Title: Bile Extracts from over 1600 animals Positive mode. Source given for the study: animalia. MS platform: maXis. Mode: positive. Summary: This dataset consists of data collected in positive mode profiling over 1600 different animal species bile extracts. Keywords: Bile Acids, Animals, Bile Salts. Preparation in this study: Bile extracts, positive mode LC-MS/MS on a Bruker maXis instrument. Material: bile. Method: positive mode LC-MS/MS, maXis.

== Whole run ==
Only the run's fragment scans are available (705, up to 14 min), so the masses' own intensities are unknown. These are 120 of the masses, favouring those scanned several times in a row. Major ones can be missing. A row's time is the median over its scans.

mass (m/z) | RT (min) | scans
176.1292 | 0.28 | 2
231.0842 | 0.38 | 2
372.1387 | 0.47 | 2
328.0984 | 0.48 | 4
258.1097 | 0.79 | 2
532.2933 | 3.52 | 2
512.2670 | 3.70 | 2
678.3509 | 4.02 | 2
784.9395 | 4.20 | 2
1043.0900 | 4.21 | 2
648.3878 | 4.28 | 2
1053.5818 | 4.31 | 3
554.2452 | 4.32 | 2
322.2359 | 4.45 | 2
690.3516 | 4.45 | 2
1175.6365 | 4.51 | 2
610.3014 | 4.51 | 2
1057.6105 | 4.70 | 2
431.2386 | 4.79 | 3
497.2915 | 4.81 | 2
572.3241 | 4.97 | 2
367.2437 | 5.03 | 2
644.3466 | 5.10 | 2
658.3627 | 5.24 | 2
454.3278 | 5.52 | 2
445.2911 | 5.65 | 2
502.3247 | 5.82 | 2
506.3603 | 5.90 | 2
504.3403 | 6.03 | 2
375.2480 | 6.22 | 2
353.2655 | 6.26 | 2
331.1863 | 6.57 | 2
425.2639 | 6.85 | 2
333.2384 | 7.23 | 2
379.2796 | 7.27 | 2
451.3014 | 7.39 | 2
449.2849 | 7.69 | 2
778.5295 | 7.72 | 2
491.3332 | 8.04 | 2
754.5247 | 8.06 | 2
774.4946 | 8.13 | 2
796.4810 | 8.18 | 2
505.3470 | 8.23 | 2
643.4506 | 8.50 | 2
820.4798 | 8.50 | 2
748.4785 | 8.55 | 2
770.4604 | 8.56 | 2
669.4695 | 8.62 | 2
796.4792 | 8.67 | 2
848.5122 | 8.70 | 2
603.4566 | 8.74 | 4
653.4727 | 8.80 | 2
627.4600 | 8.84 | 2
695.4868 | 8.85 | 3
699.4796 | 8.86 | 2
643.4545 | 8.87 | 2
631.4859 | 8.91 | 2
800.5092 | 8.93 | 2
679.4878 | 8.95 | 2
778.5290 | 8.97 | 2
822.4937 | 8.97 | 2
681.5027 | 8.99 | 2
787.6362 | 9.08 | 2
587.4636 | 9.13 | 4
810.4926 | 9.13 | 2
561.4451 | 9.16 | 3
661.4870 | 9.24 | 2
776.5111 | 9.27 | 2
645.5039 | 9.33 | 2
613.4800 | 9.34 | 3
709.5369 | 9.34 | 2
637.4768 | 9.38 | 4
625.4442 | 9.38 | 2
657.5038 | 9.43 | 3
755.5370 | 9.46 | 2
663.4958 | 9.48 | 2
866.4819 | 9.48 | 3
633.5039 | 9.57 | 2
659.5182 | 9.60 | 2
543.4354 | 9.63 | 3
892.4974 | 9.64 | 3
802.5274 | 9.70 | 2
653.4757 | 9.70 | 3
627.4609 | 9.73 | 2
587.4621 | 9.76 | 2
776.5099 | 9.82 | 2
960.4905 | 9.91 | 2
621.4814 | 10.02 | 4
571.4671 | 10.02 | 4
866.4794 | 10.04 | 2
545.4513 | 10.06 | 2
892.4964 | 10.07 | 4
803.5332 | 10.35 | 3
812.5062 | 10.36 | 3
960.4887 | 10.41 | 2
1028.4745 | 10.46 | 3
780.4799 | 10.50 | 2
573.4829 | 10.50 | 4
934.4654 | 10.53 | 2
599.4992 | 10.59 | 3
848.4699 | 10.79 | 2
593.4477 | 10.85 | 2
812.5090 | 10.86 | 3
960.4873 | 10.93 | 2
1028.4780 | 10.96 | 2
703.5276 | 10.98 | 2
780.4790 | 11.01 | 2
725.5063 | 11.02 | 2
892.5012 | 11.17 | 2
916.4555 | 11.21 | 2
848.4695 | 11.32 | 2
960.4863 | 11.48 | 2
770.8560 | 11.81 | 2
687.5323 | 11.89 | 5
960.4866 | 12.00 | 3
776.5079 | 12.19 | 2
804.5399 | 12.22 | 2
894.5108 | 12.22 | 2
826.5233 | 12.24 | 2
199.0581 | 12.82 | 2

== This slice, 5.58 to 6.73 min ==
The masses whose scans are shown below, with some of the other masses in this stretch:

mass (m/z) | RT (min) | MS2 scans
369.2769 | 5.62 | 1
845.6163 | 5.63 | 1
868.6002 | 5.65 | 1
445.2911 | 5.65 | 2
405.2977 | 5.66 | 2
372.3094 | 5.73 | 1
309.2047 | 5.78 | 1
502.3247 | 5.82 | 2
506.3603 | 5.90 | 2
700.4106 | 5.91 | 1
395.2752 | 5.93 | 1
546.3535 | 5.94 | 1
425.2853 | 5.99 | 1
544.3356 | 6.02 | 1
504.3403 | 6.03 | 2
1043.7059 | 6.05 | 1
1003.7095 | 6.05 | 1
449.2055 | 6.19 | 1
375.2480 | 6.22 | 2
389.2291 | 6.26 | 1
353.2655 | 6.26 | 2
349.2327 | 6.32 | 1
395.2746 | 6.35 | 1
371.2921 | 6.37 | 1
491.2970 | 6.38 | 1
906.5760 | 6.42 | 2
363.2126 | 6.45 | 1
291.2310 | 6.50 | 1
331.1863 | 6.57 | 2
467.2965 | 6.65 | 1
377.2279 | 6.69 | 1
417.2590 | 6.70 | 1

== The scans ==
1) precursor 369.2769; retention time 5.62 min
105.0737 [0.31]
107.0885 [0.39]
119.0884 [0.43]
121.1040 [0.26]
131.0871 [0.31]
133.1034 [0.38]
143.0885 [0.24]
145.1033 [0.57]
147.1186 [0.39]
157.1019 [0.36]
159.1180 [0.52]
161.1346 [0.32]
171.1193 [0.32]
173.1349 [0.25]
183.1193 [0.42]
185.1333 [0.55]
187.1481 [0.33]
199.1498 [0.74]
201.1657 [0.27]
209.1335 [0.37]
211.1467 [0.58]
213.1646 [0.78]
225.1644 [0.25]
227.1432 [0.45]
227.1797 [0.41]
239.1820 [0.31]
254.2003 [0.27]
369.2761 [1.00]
The ion is C25H37O2+. This ion alone may not settle the call.

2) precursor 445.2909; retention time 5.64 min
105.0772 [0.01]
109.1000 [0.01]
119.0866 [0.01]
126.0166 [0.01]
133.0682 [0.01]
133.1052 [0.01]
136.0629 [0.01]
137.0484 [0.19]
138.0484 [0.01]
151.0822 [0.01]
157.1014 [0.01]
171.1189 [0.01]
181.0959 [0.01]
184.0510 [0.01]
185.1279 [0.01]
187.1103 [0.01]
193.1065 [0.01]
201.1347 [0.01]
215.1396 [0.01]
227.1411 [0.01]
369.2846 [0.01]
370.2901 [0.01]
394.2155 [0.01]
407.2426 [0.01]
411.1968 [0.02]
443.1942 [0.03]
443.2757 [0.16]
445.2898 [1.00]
The ion is C25H42NaO5+. This ion alone may not settle the call.

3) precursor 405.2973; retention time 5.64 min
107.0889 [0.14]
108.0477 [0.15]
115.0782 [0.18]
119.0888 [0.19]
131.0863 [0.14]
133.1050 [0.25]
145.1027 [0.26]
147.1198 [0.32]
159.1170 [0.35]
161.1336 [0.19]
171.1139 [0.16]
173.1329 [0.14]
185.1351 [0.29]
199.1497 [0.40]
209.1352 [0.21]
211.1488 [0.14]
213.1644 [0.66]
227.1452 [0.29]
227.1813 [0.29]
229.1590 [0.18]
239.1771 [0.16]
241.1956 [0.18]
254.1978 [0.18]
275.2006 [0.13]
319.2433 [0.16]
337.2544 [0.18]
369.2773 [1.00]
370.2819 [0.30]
Ion C25H41O4+, likely [M+H]+ of C25H40O4; structure open. Estimated probability 0.90. Likely class: Steroids and steroid derivatives.
Peak assignments:
- 369.2773: C25H37O2+ loss of 2 H2O
- 337.2544: C24H33O+
- 319.2433: C24H31+
- 275.2006: C18H27O2+ loss of C7H14O2
- 241.1956: C18H25+ loss of C7H16O4
- 229.1590: C16H21O+ loss of C9H20O3
- 227.1813: C17H23+ loss of C8H18O4
- 213.1644: C16H21+ loss of C9H20O4
- 211.1488: C16H19+
- 199.1497: C15H19+
- 173.1329: C13H17+
- 161.1336: C12H17+
- 159.1170: C12H15+
- 131.0863: C10H11+
Structure candidates for C25H40O4 [M+H]+, most likely first:
- 0.24 COC(=O)CCC(C)C1CCC2C3C(=O)CC4CC(O)CCC4(C)C3CCC12C
- 0.08 COC(=O)CCC(C)C1CCC2C3CC(=O)C4CC(O)CCC4(C)C3CCC12C
- 0.68 not listed

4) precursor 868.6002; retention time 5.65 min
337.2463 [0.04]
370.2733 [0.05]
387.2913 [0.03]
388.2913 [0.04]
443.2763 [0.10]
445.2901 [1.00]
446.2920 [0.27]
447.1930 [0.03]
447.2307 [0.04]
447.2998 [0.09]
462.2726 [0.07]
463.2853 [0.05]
Tentative composition C50H84NaO10+. What was isolated is the M+1 isotope of that ion. Estimated probability 0.90.

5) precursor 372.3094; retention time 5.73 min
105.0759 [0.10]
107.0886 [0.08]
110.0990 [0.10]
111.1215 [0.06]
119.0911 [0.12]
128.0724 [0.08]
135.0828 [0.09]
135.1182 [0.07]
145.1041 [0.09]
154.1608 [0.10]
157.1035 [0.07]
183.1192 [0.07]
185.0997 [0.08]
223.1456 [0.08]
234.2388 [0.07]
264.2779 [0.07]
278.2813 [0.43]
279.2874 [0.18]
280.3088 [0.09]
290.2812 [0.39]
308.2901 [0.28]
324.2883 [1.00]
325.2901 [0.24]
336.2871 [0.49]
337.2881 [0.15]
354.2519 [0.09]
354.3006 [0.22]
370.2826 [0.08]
Tentative composition C21H42NO4+. This scan alone may not settle the call. Estimated probability 0.78.
Peak assignments:
- 354.3006: C21H40NO3+ loss of H2O
- 336.2871: C21H38NO2+ loss of 2 H2O
- 324.2883: C20H38NO2+ loss of CH4O2
- 290.2812: C20H36N+
- 278.2813: C19H36N+ loss of C2H6O4

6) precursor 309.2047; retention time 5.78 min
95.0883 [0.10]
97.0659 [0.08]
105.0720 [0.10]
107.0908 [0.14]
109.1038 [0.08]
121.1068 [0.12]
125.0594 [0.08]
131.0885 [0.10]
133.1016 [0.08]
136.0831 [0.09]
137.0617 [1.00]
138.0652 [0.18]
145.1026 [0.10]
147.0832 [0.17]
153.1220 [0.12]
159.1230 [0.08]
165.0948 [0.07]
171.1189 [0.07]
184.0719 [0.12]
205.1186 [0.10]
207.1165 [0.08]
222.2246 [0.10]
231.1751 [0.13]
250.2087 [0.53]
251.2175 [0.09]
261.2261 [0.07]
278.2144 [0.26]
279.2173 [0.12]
Tentative composition C18H29O4+. Much of the strong signal is not assigned to this ion.

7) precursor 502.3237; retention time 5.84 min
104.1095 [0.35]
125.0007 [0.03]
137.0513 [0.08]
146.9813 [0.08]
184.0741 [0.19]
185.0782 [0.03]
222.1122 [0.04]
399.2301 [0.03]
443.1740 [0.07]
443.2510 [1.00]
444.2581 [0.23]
Ion C24H50NNaO6P+, likely [M+Na]+ of C24H50NO6P; structure open. Estimated probability 0.93. Likely class: Glycerophospholipids.
Peak assignments:
- 443.2510: C21H41NaO6P+ loss of C3H9N
- 222.1122: C12H16NO3+
- 146.9813: C2H5NaO4P+

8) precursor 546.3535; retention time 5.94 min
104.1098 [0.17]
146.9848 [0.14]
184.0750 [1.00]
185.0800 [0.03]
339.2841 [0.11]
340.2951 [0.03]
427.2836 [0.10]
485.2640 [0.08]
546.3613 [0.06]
A weak lead: LPC 20:3, C28H52NO7P, [M+H]+. Estimated probability 0.69.
Peak assignments:
- 184.0750: C12H10NO+
- 146.9848: C4H4O4P+

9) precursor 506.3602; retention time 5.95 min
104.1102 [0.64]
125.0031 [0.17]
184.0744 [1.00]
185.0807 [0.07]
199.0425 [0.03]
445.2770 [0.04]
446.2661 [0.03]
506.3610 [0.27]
A weak lead: LPC O-18:2, C26H52NO6P, [M+H]+. Estimated probability 0.69.

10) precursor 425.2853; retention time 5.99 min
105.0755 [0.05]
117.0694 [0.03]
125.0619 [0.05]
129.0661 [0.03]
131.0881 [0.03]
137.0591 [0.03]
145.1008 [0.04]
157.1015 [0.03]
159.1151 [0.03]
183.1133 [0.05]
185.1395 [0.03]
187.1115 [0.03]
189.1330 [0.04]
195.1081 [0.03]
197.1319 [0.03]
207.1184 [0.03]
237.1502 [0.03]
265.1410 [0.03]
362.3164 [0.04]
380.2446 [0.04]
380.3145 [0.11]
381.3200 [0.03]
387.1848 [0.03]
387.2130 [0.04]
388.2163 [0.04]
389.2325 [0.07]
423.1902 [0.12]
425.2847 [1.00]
Low-mass fragments fit 157.1015 C12H13+. No formula scored well. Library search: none.

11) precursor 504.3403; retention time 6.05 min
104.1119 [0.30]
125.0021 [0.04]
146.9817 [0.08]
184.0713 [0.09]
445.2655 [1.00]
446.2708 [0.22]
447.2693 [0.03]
A weak lead: LPC O-16:0, C24H52NO6P, [M+Na]+. Estimated probability 0.61.
Peak assignments:
- 445.2655: C21H43NaO6P+ loss of C3H9N
- 146.9817: C2H5NaO4P+

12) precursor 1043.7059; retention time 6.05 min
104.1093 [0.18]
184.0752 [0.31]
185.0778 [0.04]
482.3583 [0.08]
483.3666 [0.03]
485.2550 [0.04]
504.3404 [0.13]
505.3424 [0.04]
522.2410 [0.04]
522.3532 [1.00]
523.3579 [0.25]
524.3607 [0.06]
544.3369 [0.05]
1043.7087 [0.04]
The ion is C52H105N2O14P2+. Much of the strong signal is not assigned to this ion.

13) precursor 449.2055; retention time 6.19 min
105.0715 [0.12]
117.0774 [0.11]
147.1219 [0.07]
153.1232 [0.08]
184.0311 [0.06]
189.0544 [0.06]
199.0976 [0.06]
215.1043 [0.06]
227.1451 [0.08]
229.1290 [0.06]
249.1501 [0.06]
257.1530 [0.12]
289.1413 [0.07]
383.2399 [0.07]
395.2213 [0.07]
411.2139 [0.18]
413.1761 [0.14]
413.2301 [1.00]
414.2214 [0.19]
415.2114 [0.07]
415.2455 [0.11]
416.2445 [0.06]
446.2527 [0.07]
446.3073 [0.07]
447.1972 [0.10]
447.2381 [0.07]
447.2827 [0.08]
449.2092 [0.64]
Neutral losses: HCl to 413.2301. No formula scored well. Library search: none.

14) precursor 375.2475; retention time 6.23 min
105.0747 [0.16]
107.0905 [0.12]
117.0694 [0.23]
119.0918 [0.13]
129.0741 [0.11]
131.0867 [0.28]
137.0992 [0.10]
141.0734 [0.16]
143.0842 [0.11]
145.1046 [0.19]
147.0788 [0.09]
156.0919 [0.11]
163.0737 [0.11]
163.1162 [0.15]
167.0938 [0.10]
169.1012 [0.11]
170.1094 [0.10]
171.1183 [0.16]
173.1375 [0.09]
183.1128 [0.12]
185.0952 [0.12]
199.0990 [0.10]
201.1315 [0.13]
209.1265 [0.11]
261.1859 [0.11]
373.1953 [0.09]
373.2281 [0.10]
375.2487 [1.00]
Tentative composition C21H36NaO4+. This ion alone may not settle the call.

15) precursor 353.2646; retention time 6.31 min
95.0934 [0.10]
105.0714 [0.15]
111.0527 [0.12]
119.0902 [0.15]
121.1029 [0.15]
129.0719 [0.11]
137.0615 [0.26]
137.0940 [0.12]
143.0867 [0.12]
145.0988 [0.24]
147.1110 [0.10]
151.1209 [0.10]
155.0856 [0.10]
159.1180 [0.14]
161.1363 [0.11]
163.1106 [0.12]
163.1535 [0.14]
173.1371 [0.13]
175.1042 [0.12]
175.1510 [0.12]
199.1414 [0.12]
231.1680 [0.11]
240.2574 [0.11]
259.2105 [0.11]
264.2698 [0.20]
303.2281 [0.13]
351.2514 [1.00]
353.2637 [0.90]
Low-mass fragments fit 163.1535 C6H19N4O+, 147.1110 C6H15N2O2+. No formula scored well. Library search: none.

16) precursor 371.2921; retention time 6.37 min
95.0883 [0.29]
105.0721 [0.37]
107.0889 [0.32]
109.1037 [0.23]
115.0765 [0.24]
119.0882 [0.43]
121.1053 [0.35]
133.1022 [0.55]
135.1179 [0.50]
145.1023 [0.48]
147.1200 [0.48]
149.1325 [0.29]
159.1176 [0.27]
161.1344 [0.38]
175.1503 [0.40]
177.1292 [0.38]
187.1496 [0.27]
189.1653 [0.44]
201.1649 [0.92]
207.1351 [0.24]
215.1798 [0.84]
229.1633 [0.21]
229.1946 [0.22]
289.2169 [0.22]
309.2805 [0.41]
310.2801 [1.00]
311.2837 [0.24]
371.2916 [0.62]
The ion is C25H39O2+.

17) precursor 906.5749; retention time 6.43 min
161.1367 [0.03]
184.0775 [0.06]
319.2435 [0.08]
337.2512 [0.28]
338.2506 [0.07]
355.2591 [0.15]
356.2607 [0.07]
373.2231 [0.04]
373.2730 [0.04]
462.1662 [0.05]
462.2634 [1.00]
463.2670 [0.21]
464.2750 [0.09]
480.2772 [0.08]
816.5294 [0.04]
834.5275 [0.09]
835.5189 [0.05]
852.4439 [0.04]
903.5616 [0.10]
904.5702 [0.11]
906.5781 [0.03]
Tentatively CC(CCC(=O)OC1CCC2(C)C(C1)CC(O)C1C2CC(O)C2(C)C(C(C)CCC(=O)NCCS(=O)(=O)O)CCC12)C1CCC2C3C(O)CC4CC(O)CCC4(C)C3CC(O)C12C (C50H83NO11S, [M+H]+). Estimated probability 0.65. Likely class: Steroids and steroid derivatives.
Peak assignments:
- 906.5781: C50H84NO11S+ precursor
- 835.5189: C50H75O8S+
- 834.5275: C50H76NO7S+
- 355.2591: C24H35O2+
- 337.2512: C24H33O+
- 184.0775: C9H14NOS+
Structure candidates for C50H83NO11S [M+H]+, most likely first:
- 0.65 CC(CCC(=O)OC1CCC2(C)C(C1)CC(O)C1C2CC(O)C2(C)C(C(C)CCC(=O)NCCS(=O)(=O)O)CCC12)C1CCC2C3C(O)CC4CC(O)CCC4(C)C3CC(O)C12C
- 0.12 CC(CCC(=O)NCCS(=O)(=O)OC1CCC2(C)C(C1)CC(O)C1C2CC(O)C2(C)C(C(C)CCC(=O)O)CCC12)C1CCC2C3C(O)CC4CC(O)CCC4(C)C3CC(O)C12C
- 0.23 not listed

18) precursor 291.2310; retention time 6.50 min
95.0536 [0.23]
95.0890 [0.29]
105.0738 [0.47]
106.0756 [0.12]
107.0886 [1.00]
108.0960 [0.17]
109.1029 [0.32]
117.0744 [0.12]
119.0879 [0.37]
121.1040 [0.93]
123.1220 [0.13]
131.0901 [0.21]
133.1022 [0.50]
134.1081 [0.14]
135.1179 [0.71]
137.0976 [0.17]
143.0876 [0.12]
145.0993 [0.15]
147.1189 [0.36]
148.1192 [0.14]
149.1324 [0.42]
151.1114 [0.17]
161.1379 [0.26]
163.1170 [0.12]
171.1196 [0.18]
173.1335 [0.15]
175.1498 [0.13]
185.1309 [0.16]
Low-mass fragments fit 149.1324 C11H17+, 135.1179 C10H15+. No formula scored well. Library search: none.

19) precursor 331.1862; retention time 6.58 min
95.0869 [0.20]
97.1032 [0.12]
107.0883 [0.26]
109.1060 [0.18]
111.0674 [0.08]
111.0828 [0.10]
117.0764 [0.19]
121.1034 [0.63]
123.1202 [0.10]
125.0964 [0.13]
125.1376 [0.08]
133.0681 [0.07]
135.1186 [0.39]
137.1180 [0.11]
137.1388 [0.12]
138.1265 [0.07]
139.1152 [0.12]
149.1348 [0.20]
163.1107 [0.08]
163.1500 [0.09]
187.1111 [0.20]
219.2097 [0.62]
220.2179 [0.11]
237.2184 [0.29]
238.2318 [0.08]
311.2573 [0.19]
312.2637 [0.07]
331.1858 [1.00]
Low-mass fragments fit 95.0869 C7H11+. No formula scored well. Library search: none.

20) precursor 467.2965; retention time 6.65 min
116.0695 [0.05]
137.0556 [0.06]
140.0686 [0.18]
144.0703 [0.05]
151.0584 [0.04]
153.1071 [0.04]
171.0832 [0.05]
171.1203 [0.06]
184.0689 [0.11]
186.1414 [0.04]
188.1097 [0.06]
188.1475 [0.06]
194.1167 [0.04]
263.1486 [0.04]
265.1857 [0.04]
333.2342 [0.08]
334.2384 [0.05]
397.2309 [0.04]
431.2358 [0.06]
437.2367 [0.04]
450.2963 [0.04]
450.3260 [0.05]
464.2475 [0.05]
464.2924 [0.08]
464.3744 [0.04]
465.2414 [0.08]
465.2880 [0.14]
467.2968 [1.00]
Low-mass fragments fit 116.0695 C5H10NO2+. No formula scored well. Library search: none.

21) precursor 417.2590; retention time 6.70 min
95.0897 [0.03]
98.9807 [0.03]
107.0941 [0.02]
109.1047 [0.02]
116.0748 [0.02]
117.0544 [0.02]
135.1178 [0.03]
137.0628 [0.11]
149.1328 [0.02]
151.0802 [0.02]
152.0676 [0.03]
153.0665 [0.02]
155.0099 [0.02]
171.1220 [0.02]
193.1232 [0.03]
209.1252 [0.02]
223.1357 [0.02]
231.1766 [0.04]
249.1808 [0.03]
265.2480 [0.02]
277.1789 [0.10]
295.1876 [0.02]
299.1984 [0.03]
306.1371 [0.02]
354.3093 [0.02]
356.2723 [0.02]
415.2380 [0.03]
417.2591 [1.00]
Tentative composition C18H42O8P+. This ion alone may not settle the call.

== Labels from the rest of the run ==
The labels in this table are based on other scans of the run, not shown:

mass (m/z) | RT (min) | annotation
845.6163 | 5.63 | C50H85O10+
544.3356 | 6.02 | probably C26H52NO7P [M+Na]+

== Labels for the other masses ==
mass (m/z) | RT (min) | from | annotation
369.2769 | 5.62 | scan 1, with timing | probably [M+H-2H2O]+ of the molecule that gives 405.2977 (C25H40O4)
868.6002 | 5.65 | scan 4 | perhaps an isotope peak of C50H84NaO10+
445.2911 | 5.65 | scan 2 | probably C25H42NaO5+
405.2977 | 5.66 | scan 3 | probably C25H40O4 [M+H]+
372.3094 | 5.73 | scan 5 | tentatively C21H42NO4+
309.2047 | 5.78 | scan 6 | tentatively C18H29O4+ (the spectrum may be mixed)
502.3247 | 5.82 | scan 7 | probably C24H50NO6P [M+Na]+
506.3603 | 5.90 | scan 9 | tentatively LPC O-18:2, C26H52NO6P [M+H]+
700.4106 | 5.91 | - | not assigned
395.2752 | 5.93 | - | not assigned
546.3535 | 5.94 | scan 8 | tentatively LPC 20:3, C28H52NO7P [M+H]+
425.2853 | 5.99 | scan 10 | not assigned
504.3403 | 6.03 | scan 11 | tentatively LPC O-16:0, C24H52NO6P [M+Na]+
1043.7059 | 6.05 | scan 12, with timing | probably [2M+H]+ of the molecule that gives 544.3356 (C26H52NO7P)
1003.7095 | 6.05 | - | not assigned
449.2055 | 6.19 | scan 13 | not assigned
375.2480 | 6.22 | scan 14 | tentatively C21H36NaO4+
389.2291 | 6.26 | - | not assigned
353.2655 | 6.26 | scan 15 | not assigned
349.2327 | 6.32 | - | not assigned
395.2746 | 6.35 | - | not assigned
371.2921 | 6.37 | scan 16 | probably C25H39O2+
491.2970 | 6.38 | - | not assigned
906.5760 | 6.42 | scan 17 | tentatively CC(CCC(=O)OC1CCC2(C)C(C1)CC(O)C1C2CC(O)C2(C)C(C(C)CCC(=O)NCCS(=O)(=O)O)CCC12)C1CCC2C3C(O)CC4CC(O)CCC4(C)C3CC(O)C12C, C50H83NO11S [M+H]+
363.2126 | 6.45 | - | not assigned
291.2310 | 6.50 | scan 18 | not assigned
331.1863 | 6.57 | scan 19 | not assigned
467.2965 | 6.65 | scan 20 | not assigned
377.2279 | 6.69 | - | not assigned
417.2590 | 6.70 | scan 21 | tentatively C18H42O8P+

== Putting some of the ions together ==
- At 5.66 min, 2 masses probably come from one molecule, C25H40O4: 405.2977 [M+H]+ and 369.2769 [M+H-2H2O]+.
- At 6.02 min, 2 masses probably come from one molecule, C26H52NO7P: 544.3356 [M+Na]+ and 1043.7059 [2M+H]+.